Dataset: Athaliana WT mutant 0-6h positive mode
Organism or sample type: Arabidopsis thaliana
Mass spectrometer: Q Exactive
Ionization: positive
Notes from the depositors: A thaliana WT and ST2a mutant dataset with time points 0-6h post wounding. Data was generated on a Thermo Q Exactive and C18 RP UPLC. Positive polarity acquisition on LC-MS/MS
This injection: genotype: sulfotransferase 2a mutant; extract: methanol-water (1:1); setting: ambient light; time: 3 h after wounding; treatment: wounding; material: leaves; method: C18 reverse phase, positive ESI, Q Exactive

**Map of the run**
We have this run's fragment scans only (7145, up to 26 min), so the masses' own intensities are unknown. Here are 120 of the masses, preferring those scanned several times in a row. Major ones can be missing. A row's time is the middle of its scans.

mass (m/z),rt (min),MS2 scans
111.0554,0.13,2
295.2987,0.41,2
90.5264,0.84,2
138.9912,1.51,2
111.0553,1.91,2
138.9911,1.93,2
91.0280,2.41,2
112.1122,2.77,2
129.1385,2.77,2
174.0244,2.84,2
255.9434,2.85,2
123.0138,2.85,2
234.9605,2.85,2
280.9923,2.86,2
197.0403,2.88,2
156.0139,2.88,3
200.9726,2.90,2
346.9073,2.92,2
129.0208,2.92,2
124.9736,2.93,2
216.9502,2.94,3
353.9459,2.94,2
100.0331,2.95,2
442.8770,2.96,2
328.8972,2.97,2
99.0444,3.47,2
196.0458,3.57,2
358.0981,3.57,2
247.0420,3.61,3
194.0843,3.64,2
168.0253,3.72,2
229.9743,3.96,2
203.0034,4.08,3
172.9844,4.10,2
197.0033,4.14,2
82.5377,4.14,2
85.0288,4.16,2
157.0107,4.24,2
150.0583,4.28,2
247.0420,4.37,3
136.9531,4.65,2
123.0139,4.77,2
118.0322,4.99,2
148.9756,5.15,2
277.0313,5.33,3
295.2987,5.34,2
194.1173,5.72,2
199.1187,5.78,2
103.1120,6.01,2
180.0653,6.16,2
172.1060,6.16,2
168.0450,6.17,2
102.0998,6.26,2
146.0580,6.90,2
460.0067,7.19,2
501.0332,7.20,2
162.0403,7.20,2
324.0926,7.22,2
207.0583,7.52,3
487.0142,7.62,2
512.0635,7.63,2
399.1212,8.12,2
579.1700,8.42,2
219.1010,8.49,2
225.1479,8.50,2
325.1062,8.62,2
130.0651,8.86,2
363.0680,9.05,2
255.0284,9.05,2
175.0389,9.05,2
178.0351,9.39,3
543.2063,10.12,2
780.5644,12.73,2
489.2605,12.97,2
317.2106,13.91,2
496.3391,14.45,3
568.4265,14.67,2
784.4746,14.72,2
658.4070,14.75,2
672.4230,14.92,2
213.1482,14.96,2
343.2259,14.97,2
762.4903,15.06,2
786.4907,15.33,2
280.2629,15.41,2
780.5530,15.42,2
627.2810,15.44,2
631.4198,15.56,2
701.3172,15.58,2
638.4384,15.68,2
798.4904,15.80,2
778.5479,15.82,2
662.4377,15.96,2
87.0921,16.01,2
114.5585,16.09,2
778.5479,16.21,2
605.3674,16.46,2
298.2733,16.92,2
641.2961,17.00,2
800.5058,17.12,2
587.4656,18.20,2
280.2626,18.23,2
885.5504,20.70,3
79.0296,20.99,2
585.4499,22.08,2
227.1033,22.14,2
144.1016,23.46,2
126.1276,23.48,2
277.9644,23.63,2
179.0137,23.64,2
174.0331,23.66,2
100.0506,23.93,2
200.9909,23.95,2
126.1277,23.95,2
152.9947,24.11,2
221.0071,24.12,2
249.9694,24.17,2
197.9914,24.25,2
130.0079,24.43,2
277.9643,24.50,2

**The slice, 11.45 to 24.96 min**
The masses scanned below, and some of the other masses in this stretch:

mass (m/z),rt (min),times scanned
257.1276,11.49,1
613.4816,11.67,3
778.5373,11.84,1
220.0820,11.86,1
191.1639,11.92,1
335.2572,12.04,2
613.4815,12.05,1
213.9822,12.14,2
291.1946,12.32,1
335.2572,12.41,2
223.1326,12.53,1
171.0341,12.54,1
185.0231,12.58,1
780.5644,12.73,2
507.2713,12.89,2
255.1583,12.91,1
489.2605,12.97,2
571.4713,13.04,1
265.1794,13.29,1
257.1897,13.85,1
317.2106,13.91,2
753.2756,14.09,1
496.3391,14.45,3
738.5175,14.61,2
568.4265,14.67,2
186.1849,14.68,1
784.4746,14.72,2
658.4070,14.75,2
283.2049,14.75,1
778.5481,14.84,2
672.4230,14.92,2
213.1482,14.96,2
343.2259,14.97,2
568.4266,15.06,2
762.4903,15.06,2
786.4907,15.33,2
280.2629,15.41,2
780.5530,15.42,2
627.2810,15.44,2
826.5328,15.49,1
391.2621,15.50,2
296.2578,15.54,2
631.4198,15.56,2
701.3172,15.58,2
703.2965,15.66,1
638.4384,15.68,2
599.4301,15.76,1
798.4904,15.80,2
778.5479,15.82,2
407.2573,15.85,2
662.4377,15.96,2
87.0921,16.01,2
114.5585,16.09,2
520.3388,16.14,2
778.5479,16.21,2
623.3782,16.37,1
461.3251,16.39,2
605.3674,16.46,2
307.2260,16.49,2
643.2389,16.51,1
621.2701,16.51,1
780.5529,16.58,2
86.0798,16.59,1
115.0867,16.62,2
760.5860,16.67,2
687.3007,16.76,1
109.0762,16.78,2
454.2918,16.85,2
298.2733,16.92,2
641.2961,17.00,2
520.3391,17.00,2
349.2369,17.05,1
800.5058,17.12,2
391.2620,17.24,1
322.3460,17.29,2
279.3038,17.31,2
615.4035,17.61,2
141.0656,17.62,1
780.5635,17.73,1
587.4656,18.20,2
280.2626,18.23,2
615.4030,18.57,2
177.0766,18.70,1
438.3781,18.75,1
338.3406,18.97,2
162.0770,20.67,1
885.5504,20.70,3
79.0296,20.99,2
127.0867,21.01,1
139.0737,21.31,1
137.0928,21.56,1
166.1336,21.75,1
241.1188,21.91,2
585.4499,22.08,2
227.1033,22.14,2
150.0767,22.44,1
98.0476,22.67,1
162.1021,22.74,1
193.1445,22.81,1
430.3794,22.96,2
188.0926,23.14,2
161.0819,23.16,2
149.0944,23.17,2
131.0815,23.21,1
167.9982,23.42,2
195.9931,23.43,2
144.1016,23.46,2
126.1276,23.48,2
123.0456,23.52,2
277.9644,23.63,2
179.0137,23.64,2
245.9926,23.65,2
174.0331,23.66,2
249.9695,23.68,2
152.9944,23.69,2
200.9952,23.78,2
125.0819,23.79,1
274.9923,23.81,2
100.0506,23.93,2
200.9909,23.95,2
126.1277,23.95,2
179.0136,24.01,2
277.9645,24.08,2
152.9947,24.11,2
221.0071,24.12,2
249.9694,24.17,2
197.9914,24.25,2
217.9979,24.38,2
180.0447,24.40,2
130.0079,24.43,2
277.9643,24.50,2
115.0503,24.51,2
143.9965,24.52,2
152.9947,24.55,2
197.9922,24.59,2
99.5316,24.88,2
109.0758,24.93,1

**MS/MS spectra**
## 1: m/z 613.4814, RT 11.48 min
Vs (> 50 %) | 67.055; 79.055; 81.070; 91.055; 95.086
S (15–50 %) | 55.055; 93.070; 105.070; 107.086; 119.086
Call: Ion C39H65O5+, likely [M+H]+ of C39H64O5; structure open. Class: Glycerolipids.
Assigned peaks: 55.055 C4H7+; 67.055 C5H7+; 79.055 C6H7+; 81.070 C6H9+; 91.055 C7H7+; 93.070 C7H9+; 95.086 C7H11+; 105.070 C8H9+; 107.086 C8H11+; 119.086 C9H11+

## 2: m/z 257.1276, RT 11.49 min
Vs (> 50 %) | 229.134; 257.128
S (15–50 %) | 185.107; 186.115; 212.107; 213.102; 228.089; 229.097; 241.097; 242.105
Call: Tentative composition C15H17N2O2+.
Assigned peaks: 185.107 C12H13N2+ loss of C3H4O2; 186.115 C12H14N2+•; 212.107 C14H14NO+ loss of CH3NO; 213.102 C13H13N2O+ loss of C2H4O; 228.089 C13H12N2O2+•; 229.097 C13H13N2O2+ loss of C2H4; 229.134 C14H17N2O+ loss of CO; 241.097 C14H13N2O2+ loss of CH4; 242.105 C14H14N2O2+•; 257.128 precursor

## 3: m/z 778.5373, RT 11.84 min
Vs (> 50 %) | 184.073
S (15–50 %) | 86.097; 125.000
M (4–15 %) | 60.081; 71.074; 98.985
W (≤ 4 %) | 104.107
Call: Level 3: PC 36:6 | C44H76NO8P | [M+H]+.
Assigned peaks: 60.081 C3H10N+; 86.097 C5H12N+; 98.985 H4O4P+; 125.000 C2H6O4P+; 184.073 C5H15NO4P+

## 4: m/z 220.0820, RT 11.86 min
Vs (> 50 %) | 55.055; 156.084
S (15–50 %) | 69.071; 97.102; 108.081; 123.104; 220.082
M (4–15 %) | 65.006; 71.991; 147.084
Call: C9H17NOS2, seen as [M+H]+. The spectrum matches 7-Methylsulfinylheptyl isothiocyanate, CS(=O)CCCCCCCN=C=S (MSI level 2).
Assigned peaks: 55.055 C4H7+; 65.006 CH5OS+; 69.071 C5H9+; 71.991 C2H2NS+; 97.102 C7H13+; 108.081 C7H10N+; 147.084 C7H15OS+ (piece *CCCCCCS(C)=O); 156.084 C8H14NS+ (piece *CCCCCCCN=C=S); 220.082 precursor

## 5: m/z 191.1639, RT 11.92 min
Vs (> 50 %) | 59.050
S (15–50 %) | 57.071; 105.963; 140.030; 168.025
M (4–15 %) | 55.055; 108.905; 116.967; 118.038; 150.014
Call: Ion C10H23O3+, likely [M+H]+ of C10H22O3; structure open. Class: Organooxygen compounds.
Assigned peaks: 55.055 C4H7+; 57.071 C4H9+; 59.050 C3H7O+

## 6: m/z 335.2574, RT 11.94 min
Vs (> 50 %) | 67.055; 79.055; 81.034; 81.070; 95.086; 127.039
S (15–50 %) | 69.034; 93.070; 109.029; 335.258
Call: Ion formula C21H35O3+; adduct and structure open.
Assigned peaks: 67.055 C5H7+; 69.034 C4H5O+; 79.055 C6H7+; 81.034 C5H5O+; 81.070 C6H9+; 93.070 C7H9+; 95.086 C7H11+; 109.029 C6H5O2+; 127.039 C6H7O3+; 335.258 precursor

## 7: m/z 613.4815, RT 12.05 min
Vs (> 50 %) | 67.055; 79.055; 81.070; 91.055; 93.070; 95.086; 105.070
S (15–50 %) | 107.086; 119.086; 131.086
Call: Ion C39H65O5+, likely [M+H]+ of C39H64O5; structure open.
Assigned peaks: 67.055 C5H7+; 79.055 C6H7+; 81.070 C6H9+; 91.055 C7H7+; 93.070 C7H9+; 95.086 C7H11+; 105.070 C8H9+; 107.086 C8H11+; 119.086 C9H11+; 131.086 C10H11+

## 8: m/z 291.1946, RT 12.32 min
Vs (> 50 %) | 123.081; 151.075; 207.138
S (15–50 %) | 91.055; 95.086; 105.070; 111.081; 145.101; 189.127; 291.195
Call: Ion formula C18H27O3+; adduct and structure open.
Assigned peaks: 91.055 C7H7+; 95.086 C7H11+; 105.070 C8H9+; 111.081 C7H11O+; 123.081 C8H11O+; 145.101 C11H13+; 151.075 C9H11O2+; 189.127 C13H17O+; 207.138 C13H19O2+ loss of C5H8O; 291.195 precursor

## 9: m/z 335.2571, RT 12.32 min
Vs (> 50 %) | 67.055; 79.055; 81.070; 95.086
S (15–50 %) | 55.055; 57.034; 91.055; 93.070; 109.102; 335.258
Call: Ion formula C21H35O3+; adduct and structure open.
Assigned peaks: 55.055 C4H7+; 57.034 C3H5O+; 67.055 C5H7+; 79.055 C6H7+; 81.070 C6H9+; 91.055 C7H7+; 93.070 C7H9+; 95.086 C7H11+; 109.102 C8H13+; 335.258 precursor

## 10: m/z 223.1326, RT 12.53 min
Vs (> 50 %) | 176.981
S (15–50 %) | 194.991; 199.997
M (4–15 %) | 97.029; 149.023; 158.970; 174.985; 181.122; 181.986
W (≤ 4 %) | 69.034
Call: Ion formula C13H19O3+; adduct and structure open. A better scan would help confirm this. Some main peaks are unassigned, so the spectrum may be mixed.

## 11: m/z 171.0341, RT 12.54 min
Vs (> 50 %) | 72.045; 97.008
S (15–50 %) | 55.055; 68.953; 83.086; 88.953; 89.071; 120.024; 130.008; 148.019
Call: Small ions: 55.055 C4H7+. No formula scored well. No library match.

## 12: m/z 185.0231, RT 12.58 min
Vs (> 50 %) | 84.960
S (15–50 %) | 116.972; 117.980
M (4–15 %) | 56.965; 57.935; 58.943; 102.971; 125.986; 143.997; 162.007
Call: Likely inorganic or metal-containing ion.

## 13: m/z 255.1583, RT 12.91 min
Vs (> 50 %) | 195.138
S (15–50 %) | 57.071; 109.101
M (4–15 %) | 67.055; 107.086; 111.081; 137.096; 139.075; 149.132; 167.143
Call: Ion formula C14H23O4+; adduct and structure open.
Assigned peaks: 57.071 C4H9+; 67.055 C5H7+; 107.086 C8H11+; 109.101 C8H13+; 111.081 C7H11O+; 137.096 C9H13O+; 139.075 C8H11O2+; 149.132 C11H17+; 167.143 C11H19O+ loss of C3H4O3; 195.138 C12H19O2+ loss of C2H4O2

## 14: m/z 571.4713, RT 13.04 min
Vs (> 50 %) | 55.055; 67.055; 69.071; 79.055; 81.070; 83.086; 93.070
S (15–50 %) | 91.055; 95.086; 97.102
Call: Ion formula C37H63O4+; adduct and structure open.
Assigned peaks: 55.055 C4H7+; 67.055 C5H7+; 69.071 C5H9+; 79.055 C6H7+; 81.070 C6H9+; 83.086 C6H11+; 91.055 C7H7+; 93.070 C7H9+; 95.086 C7H11+; 97.102 C7H13+

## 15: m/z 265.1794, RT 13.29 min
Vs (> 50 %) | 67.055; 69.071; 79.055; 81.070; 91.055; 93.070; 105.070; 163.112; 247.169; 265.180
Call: Level 3: related to the [M+H-H2O]+ ion of Dihydroartemisinin, CC1CCC2C(C)C(O)OC3OC4(C)CCC1C32OO4, with +CH2 -O (-1.9793 Da). (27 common, 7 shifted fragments) Ion formula C16H25O3+. Treat the relationship as a lead only.
Assigned peaks: 67.055 C5H7+; 69.071 C5H9+; 79.055 C6H7+; 81.070 C6H9+; 91.055 C7H7+; 93.070 C7H9+; 105.070 C8H9+; 163.112 C11H15O+; 247.169 C16H23O2+ loss of H2O; 265.180 precursor

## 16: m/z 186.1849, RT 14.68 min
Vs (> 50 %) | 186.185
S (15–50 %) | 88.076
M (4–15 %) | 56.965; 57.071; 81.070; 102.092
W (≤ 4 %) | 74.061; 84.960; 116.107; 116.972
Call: Ion C11H24NO+, likely [M+H]+ of C11H23NO; structure open.
Assigned peaks: 57.071 C4H9+; 74.061 C3H8NO+; 81.070 C6H9+; 88.076 C4H10NO+ loss of C7H14; 102.092 C5H12NO+ loss of C6H12; 116.107 C6H14NO+ loss of C5H10; 186.185 precursor

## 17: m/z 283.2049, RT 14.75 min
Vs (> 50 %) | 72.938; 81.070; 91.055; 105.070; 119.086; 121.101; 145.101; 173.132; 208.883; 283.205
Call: Ion formula C20H27O+; adduct and structure open.
Assigned peaks: 81.070 C6H9+; 91.055 C7H7+; 105.070 C8H9+; 119.086 C9H11+; 121.101 C9H13+; 145.101 C11H13+; 173.132 C13H17+; 283.205 precursor

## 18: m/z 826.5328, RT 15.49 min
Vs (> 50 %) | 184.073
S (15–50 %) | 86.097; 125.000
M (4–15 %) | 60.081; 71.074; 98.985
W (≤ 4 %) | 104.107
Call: Level 3: PC 40:10 | C48H76NO8P | [M+H]+. Sum composition; the individual chains are not resolved.
Assigned peaks: 60.081 C3H10N+; 86.097 C5H12N+; 98.985 H4O4P+; 125.000 C2H6O4P+; 184.073 C5H15NO4P+

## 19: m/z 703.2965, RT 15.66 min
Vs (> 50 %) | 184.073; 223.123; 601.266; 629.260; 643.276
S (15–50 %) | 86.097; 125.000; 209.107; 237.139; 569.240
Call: Formula only (level 4): C36H37F3N8O4, [M+H]+.
Assigned peaks: 86.097 C5H12N+; 643.276 C34H34F3N8O2+ loss of C2H4O2

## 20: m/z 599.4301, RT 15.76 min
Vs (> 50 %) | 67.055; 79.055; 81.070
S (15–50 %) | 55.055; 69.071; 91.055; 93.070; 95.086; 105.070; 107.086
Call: Tentative composition C35H60NaO6+. This spectrum alone may not be enough to confirm it.
Ranked candidates for C35H60O6 [M+Na]+: 14% Daucosterol, CCC(CCC(C)C1CCC2C3CC=C4CC(OC5OC(CO)C(O)C(O)C5O)CCC4(C)C3CCC12C)C(C)C; 86% other
Assigned peaks: 55.055 C4H7+; 67.055 C5H7+; 69.071 C5H9+; 79.055 C6H7+; 81.070 C6H9+; 91.055 C7H7+; 93.070 C7H9+; 95.086 C7H11+; 105.070 C8H9+; 107.086 C8H11+

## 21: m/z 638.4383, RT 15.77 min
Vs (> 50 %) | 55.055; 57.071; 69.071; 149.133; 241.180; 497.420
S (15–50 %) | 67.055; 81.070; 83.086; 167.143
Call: Tentatively the lipid PE 27:0;O (C32H64NO9P, [M+H]+).
Assigned peaks: 55.055 C4H7+; 57.071 C4H9+; 67.055 C5H7+; 69.071 C5H9+; 81.070 C6H9+; 83.086 C6H11+; 149.133 C11H17+; 167.143 C11H19O+; 241.180 C14H25O3+; 497.420 C30H57O5+

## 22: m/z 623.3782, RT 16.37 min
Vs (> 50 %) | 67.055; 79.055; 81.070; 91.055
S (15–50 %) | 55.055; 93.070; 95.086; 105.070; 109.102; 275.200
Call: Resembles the [M+H]+ spectrum of a known compound (C=C(C)C(O)CCC(C)(O)C1(O)CCC2(C)C1C(OC(C)=O)CC1C3(C)CCC(OC(=O)CC(=O)O)C(C)(C)C3CCC12C, m/z 621.3997); the precursor differs by +O -CH2. (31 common, 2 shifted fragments) Ion C34H55O10+, neutral C34H54O10. The formula is firmer than the structure.
Assigned peaks: 55.055 C4H7+; 67.055 C5H7+; 79.055 C6H7+; 81.070 C6H9+; 91.055 C7H7+; 93.070 C7H9+; 95.086 C7H11+; 105.070 C8H9+; 109.102 C8H13+

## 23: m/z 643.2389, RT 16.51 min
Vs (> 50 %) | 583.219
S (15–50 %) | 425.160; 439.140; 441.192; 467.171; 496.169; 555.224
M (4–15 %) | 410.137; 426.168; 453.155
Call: Tentative composition C34H35N4O9+. A better scan would help confirm this.
Assigned peaks: 410.137 C21H20N3O6+; 425.160 C24H25O7+; 426.168 C22H24N3O6+; 453.155 C25H25O8+; 496.169 C32H22N3O3+; 555.224 C31H31N4O6+ loss of C3H4O3; 583.219 C32H31N4O7+ loss of C2H4O2

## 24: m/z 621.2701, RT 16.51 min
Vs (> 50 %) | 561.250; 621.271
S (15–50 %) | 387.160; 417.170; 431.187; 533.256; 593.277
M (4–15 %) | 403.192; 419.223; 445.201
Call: Ion C36H37N4O6+, likely [M+H]+ of C36H36N4O6; structure open. Class: Tetrapyrroles and derivatives.
Assigned peaks: 387.160 C25H23O4+; 417.170 C26H25O5+; 419.223 C27H31O4+; 533.256 C33H33N4O3+ loss of C3H4O3; 561.250 C34H33N4O4+ loss of C2H4O2; 593.277 C35H37N4O5+ loss of CO; 621.271 precursor

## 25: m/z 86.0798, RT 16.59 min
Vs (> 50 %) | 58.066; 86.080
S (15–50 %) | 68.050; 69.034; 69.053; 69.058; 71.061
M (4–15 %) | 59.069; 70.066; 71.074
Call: Neutral losses: NH3 to 69.053. No formula scored well. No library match.

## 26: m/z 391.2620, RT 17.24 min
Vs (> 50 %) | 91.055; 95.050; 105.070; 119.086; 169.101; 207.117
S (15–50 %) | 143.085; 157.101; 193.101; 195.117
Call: Ion formula C27H35O2+; adduct and structure open. This ion alone may not settle the call.
Assigned peaks: 91.055 C7H7+; 95.050 C6H7O+; 105.070 C8H9+; 119.086 C9H11+; 143.085 C11H11+; 157.101 C12H13+; 169.101 C13H13+; 193.101 C15H13+; 195.117 C15H15+; 207.117 C16H15+

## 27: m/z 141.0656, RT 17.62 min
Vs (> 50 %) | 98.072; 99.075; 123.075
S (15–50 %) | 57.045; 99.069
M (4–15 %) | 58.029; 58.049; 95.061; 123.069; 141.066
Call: Ion C6H9N2O2+, likely [M+H]+ of C6H8N2O2; structure open. Some main peaks are unassigned, so the spectrum may be mixed.

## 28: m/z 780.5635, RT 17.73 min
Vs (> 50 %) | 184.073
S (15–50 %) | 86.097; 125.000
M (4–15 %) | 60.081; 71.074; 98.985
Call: Small ions: 86.097 C5H12N+, 60.081 C3H10N+. No formula scored well. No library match.

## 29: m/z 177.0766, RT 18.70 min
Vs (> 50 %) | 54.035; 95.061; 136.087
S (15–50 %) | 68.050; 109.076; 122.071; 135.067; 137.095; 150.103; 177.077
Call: Ion formula C8H9N4O+; adduct and structure open.
Assigned peaks: 54.035 C3H4N+; 68.050 C4H6N+; 95.061 C5H7N2+ loss of C3H2N2O; 109.076 C6H9N2+ loss of C2N2O; 122.071 C6H8N3+ loss of C2HNO; 135.067 C6H7N4+ loss of C2H2O; 177.077 precursor

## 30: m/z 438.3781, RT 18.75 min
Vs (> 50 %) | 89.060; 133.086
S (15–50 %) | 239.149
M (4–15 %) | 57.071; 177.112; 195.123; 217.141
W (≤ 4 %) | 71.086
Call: Ion C23H52NO6+, likely [M+NH4]+ of C23H48O6; structure open. Class: Organooxygen compounds.
Ranked candidates for C23H48O6 [M+NH4]+: 13% 2-[2-[2-[2-(2-tridecoxyethoxy)ethoxy]ethoxy]ethoxy]ethanol, CCCCCCCCCCCCCOCCOCCOCCOCCOCCO; 8% CCCCCCCCCCCC(C)OCCOCCOCCOCCOCCO (in silico); 3% CCCCCCCC(CCCCC)OCCOCCOCCOCCOCCO; 76% other
Assigned peaks: 57.071 C4H9+; 195.123 C8H19O5+; 239.149 C10H23O6+

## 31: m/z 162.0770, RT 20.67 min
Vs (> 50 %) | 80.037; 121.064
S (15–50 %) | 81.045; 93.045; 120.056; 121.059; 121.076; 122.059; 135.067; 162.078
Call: Tentative composition C7H8N5+.
Assigned peaks: 80.037 C4H4N2+•; 81.045 C4H5N2+ loss of C3H3N3; 93.045 C5H5N2+ loss of C2H3N3; 120.056 C6H6N3+ loss of CH2N2; 121.064 C6H7N3+•; 122.059 C5H6N4+•; 135.067 C6H7N4+ loss of HCN; 162.078 precursor

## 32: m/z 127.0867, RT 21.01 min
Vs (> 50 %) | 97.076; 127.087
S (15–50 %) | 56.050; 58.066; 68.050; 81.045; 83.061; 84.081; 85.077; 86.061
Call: Ion C6H11N2O+, likely [M+H]+ of C6H10N2O; structure open.
Assigned peaks: 56.050 C3H6N+ loss of C3H5NO; 58.066 C3H8N+ loss of C3H3NO; 68.050 C4H6N+ loss of C2H5NO; 81.045 C4H5N2+ loss of C2H6O; 83.061 C4H7N2+ loss of C2H4O; 84.081 C5H10N+ loss of HNCO; 85.077 C4H9N2+ loss of C2H2O; 86.061 C4H8NO+ loss of C2H3N; 97.076 C5H9N2+ loss of CH2O; 127.087 precursor

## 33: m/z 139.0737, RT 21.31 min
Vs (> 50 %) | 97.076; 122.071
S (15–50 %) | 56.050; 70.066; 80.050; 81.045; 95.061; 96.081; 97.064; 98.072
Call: Neutral losses: C2H2O to 97.064. Small ions: 122.071 C6H8N3+, 98.072 C4H8N3+, 97.076 C5H9N2+, 95.061 C5H7N2+, 81.045 C4H5N2+, 80.050 C5H6N+, 70.066 C4H8N+. Possible markers: 70.066 (proline immonium). No formula scored well. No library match.

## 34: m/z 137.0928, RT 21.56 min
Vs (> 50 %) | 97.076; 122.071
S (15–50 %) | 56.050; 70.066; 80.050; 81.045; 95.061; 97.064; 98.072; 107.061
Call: Small ions: 70.066 C4H8N+. Possible markers: 70.066 (proline immonium). No formula scored well. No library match.

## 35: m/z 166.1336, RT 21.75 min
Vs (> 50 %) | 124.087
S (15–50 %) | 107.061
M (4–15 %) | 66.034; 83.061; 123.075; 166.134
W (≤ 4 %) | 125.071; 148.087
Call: Ion C9H16N3+, likely [M+H]+ of C9H15N3; structure open.
Assigned peaks: 66.034 C4H4N+; 83.061 C4H7N2+ loss of C5H9N; 107.061 C6H7N2+ loss of C3H9N; 124.087 C6H10N3+ loss of C3H6; 166.134 precursor

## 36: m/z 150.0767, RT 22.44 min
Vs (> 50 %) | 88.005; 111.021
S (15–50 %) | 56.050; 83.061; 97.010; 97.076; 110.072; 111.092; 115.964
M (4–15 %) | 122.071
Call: Small ions: 122.071 C6H8N3+, 111.092 C6H11N2+, 97.076 C5H9N2+, 83.061 C4H7N2+, 56.050 C3H6N+. No formula scored well. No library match.

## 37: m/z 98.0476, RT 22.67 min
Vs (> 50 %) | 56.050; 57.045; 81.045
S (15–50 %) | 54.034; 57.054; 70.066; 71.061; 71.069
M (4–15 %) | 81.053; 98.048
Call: Small ions: 81.045 C4H5N2+, 57.045 C2H5N2+, 56.050 C3H6N+, 54.034 C3H4N+. No formula scored well. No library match.

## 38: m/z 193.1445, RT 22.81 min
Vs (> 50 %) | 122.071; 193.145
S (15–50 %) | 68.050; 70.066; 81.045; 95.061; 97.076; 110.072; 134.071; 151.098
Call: Tentative composition C10H17N4+. This spectrum alone may not be enough to confirm it.
Assigned peaks: 68.050 C4H6N+; 70.066 C4H8N+; 81.045 C4H5N2+; 95.061 C5H7N2+ loss of C5H10N2; 97.076 C5H9N2+ loss of C5H8N2; 110.072 C5H8N3+ loss of C5H9N; 122.071 C6H8N3+ loss of C4H9N; 134.071 C7H8N3+ loss of C3H9N; 151.098 C7H11N4+ loss of C3H6; 193.145 precursor

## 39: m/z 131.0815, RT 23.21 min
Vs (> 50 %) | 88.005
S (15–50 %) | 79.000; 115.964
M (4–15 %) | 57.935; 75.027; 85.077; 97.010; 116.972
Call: Tentative composition C5H11N2O2+. This spectrum alone may not be enough to confirm it. Some main peaks are unassigned, so the spectrum may be mixed.

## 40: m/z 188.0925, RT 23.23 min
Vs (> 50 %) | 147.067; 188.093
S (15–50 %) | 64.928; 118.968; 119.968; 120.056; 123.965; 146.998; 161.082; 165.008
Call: Ion formula C9H10N5+; adduct and structure open. A better scan would help confirm this. Some main peaks are unassigned, so the spectrum may be mixed.

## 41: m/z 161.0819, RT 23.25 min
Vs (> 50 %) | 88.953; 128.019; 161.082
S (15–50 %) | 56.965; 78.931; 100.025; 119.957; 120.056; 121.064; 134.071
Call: Ion formula C8H9N4+; adduct and structure open. A better scan would help confirm this. Some main peaks are unassigned, so the spectrum may be mixed.

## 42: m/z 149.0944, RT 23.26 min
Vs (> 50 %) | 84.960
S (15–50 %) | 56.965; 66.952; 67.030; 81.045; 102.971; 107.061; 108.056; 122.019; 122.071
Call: Small ions: 122.071 C6H8N3+, 108.056 C5H6N3+, 107.061 C6H7N2+, 81.045 C4H5N2+. No formula scored well. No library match.

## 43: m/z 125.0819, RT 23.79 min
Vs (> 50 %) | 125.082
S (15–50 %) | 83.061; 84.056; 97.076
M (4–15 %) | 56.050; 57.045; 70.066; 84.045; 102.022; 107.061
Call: Ion formula C5H9N4+; adduct and structure open.
Assigned peaks: 56.050 C3H6N+ loss of C2H3N3; 57.045 C2H5N2+ loss of C3H4N2; 70.066 C4H8N+ loss of CHN3; 83.061 C4H7N2+ loss of CH2N2; 84.056 C3H6N3+ loss of C2H3N; 125.082 precursor

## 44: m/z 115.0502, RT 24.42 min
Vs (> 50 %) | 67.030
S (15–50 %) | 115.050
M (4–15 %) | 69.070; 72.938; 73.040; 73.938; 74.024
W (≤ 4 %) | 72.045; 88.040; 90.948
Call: Tentative composition C4H7N2O2+.
Assigned peaks: 67.030 C3H3N2+ loss of CH4O2; 73.040 C2H5N2O+ loss of C2H2O; 74.024 C2H4NO2+ loss of C2H3N; 115.050 precursor

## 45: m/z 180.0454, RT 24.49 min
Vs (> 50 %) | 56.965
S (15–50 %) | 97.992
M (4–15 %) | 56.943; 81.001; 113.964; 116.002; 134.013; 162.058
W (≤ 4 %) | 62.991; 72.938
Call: Likely calcium adduct ion: CaC8H12O2+.

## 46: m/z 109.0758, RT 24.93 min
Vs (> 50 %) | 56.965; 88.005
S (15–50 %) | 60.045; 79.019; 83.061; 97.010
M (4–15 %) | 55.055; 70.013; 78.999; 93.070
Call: Tentative composition C6H9N2+. Some main peaks are unassigned, so the spectrum may be mixed.

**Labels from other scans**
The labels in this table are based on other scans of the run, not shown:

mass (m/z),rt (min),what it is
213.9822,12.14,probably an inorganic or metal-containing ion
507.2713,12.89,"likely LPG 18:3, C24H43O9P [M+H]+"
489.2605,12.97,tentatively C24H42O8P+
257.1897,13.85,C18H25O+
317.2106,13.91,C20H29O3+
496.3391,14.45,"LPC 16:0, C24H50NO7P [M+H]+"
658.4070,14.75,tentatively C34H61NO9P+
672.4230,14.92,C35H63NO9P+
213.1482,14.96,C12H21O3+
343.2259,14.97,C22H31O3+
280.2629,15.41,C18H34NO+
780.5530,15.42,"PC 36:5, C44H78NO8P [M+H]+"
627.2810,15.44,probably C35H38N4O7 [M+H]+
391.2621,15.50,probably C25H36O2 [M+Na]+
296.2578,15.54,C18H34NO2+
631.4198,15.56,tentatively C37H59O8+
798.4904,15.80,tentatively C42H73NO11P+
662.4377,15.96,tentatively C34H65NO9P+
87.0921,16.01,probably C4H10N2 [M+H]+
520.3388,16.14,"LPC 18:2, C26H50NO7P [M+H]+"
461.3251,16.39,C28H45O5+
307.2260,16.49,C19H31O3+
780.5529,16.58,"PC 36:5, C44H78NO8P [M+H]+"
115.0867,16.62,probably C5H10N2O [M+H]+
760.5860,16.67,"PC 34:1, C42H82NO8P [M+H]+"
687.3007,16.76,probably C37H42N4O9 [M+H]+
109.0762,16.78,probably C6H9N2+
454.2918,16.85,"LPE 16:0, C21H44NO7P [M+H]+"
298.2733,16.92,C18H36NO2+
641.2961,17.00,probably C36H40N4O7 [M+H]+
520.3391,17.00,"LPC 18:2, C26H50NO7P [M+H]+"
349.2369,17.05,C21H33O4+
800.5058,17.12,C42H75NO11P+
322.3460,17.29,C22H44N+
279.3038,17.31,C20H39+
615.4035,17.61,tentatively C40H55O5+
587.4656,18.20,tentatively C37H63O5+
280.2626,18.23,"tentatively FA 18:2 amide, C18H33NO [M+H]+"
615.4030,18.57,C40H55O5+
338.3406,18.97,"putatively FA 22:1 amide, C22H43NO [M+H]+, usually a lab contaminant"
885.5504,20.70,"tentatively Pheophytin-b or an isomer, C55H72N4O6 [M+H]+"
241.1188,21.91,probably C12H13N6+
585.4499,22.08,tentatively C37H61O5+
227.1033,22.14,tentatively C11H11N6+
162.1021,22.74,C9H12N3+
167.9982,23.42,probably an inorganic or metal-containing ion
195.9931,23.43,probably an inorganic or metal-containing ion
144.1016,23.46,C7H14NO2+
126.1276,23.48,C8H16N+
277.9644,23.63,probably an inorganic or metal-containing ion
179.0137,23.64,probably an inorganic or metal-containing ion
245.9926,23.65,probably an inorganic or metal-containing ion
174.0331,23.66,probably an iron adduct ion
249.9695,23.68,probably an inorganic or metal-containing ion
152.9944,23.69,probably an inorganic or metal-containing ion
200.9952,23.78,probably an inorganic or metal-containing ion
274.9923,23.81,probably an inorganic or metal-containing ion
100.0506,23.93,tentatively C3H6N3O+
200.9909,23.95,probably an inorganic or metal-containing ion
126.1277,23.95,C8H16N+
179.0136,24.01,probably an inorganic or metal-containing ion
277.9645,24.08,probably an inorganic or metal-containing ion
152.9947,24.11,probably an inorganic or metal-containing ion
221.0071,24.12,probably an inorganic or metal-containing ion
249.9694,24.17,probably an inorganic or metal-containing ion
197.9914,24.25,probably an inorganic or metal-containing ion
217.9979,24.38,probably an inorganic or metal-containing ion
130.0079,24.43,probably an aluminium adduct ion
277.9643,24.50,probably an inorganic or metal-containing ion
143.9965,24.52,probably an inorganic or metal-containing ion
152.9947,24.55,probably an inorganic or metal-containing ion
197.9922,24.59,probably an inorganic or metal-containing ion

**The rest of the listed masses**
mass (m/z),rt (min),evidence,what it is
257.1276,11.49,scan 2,tentatively C15H17N2O2+
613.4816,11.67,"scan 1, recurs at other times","probably C39H64O5 [M+H]+ (perhaps background, or a peak's tail)"
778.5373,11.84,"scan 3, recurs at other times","PC 36:6, C44H76NO8P [M+H]+ (perhaps background, or a peak's tail)"
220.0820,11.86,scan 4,"putatively 7-Methylsulfinylheptyl isothiocyanate, C9H17NOS2 [M+H]+"
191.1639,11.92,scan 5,probably C10H22O3 [M+H]+
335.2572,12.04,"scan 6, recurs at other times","C21H35O3+ (perhaps background, or a peak's tail)"
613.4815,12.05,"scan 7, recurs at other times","probably C39H64O5 [M+H]+ (perhaps background, or a peak's tail)"
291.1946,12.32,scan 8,C18H27O3+
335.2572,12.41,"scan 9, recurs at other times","C21H35O3+ (perhaps background, or a peak's tail)"
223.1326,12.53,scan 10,probably C13H19O3+ (the spectrum may be mixed)
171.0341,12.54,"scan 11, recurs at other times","unknown (perhaps background, or a peak's tail)"
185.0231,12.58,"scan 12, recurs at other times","probably an inorganic or metal-containing ion (perhaps background, or a peak's tail)"
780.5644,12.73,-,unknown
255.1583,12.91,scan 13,C14H23O4+
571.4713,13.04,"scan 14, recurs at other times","C37H63O4+ (perhaps background, or a peak's tail)"
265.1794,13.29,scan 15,C16H25O3+
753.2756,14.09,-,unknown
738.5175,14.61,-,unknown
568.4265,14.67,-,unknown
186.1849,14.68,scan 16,probably C11H23NO [M+H]+
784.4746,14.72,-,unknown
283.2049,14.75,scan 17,C20H27O+
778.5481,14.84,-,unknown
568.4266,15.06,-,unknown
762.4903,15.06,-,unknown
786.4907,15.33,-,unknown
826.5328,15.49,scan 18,"PC 40:10, C48H76NO8P [M+H]+"
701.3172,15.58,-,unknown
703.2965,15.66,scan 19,probably C36H37F3N8O4 [M+H]+
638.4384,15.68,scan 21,"tentatively PE 27:0;O, C32H64NO9P [M+H]+"
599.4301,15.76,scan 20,tentatively C35H60NaO6+
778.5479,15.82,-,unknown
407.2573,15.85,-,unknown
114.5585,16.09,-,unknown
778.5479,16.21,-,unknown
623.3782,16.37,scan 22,probably C34H54O10 [M+H]+
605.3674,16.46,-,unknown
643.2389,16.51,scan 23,tentatively C34H35N4O9+
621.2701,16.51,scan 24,probably C36H36N4O6 [M+H]+
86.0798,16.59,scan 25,unknown
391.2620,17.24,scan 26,probably C27H35O2+
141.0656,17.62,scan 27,probably C6H8N2O2 [M+H]+ (the spectrum may be mixed)
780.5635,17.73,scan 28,unknown
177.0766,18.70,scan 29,C8H9N4O+
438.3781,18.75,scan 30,probably C23H48O6 [M+NH4]+
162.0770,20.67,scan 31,tentatively C7H8N5+
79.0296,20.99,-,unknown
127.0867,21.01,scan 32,probably C6H10N2O [M+H]+
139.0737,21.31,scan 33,unknown
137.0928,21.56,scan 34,unknown
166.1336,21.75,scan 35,probably C9H15N3 [M+H]+
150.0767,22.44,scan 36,unknown
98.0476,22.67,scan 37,unknown
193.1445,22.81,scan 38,tentatively C10H17N4+
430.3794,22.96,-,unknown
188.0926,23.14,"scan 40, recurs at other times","probably C9H10N5+ (the spectrum may be mixed) (perhaps background, or a peak's tail)"
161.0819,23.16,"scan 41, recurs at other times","probably C8H9N4+ (the spectrum may be mixed) (perhaps background, or a peak's tail)"
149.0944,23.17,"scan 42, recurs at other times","unknown (perhaps background, or a peak's tail)"
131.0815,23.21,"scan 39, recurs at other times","tentatively C5H11N2O2+ (the spectrum may be mixed) (perhaps background, or a peak's tail)"
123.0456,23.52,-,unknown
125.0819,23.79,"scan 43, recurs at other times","C5H9N4+ (perhaps background, or a peak's tail)"
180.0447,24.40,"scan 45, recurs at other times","probably a calcium adduct ion (perhaps background, or a peak's tail)"
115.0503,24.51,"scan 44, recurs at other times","tentatively C4H7N2O2+ (perhaps background, or a peak's tail)"
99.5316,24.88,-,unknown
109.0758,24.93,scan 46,tentatively C6H9N2+ (the spectrum may be mixed)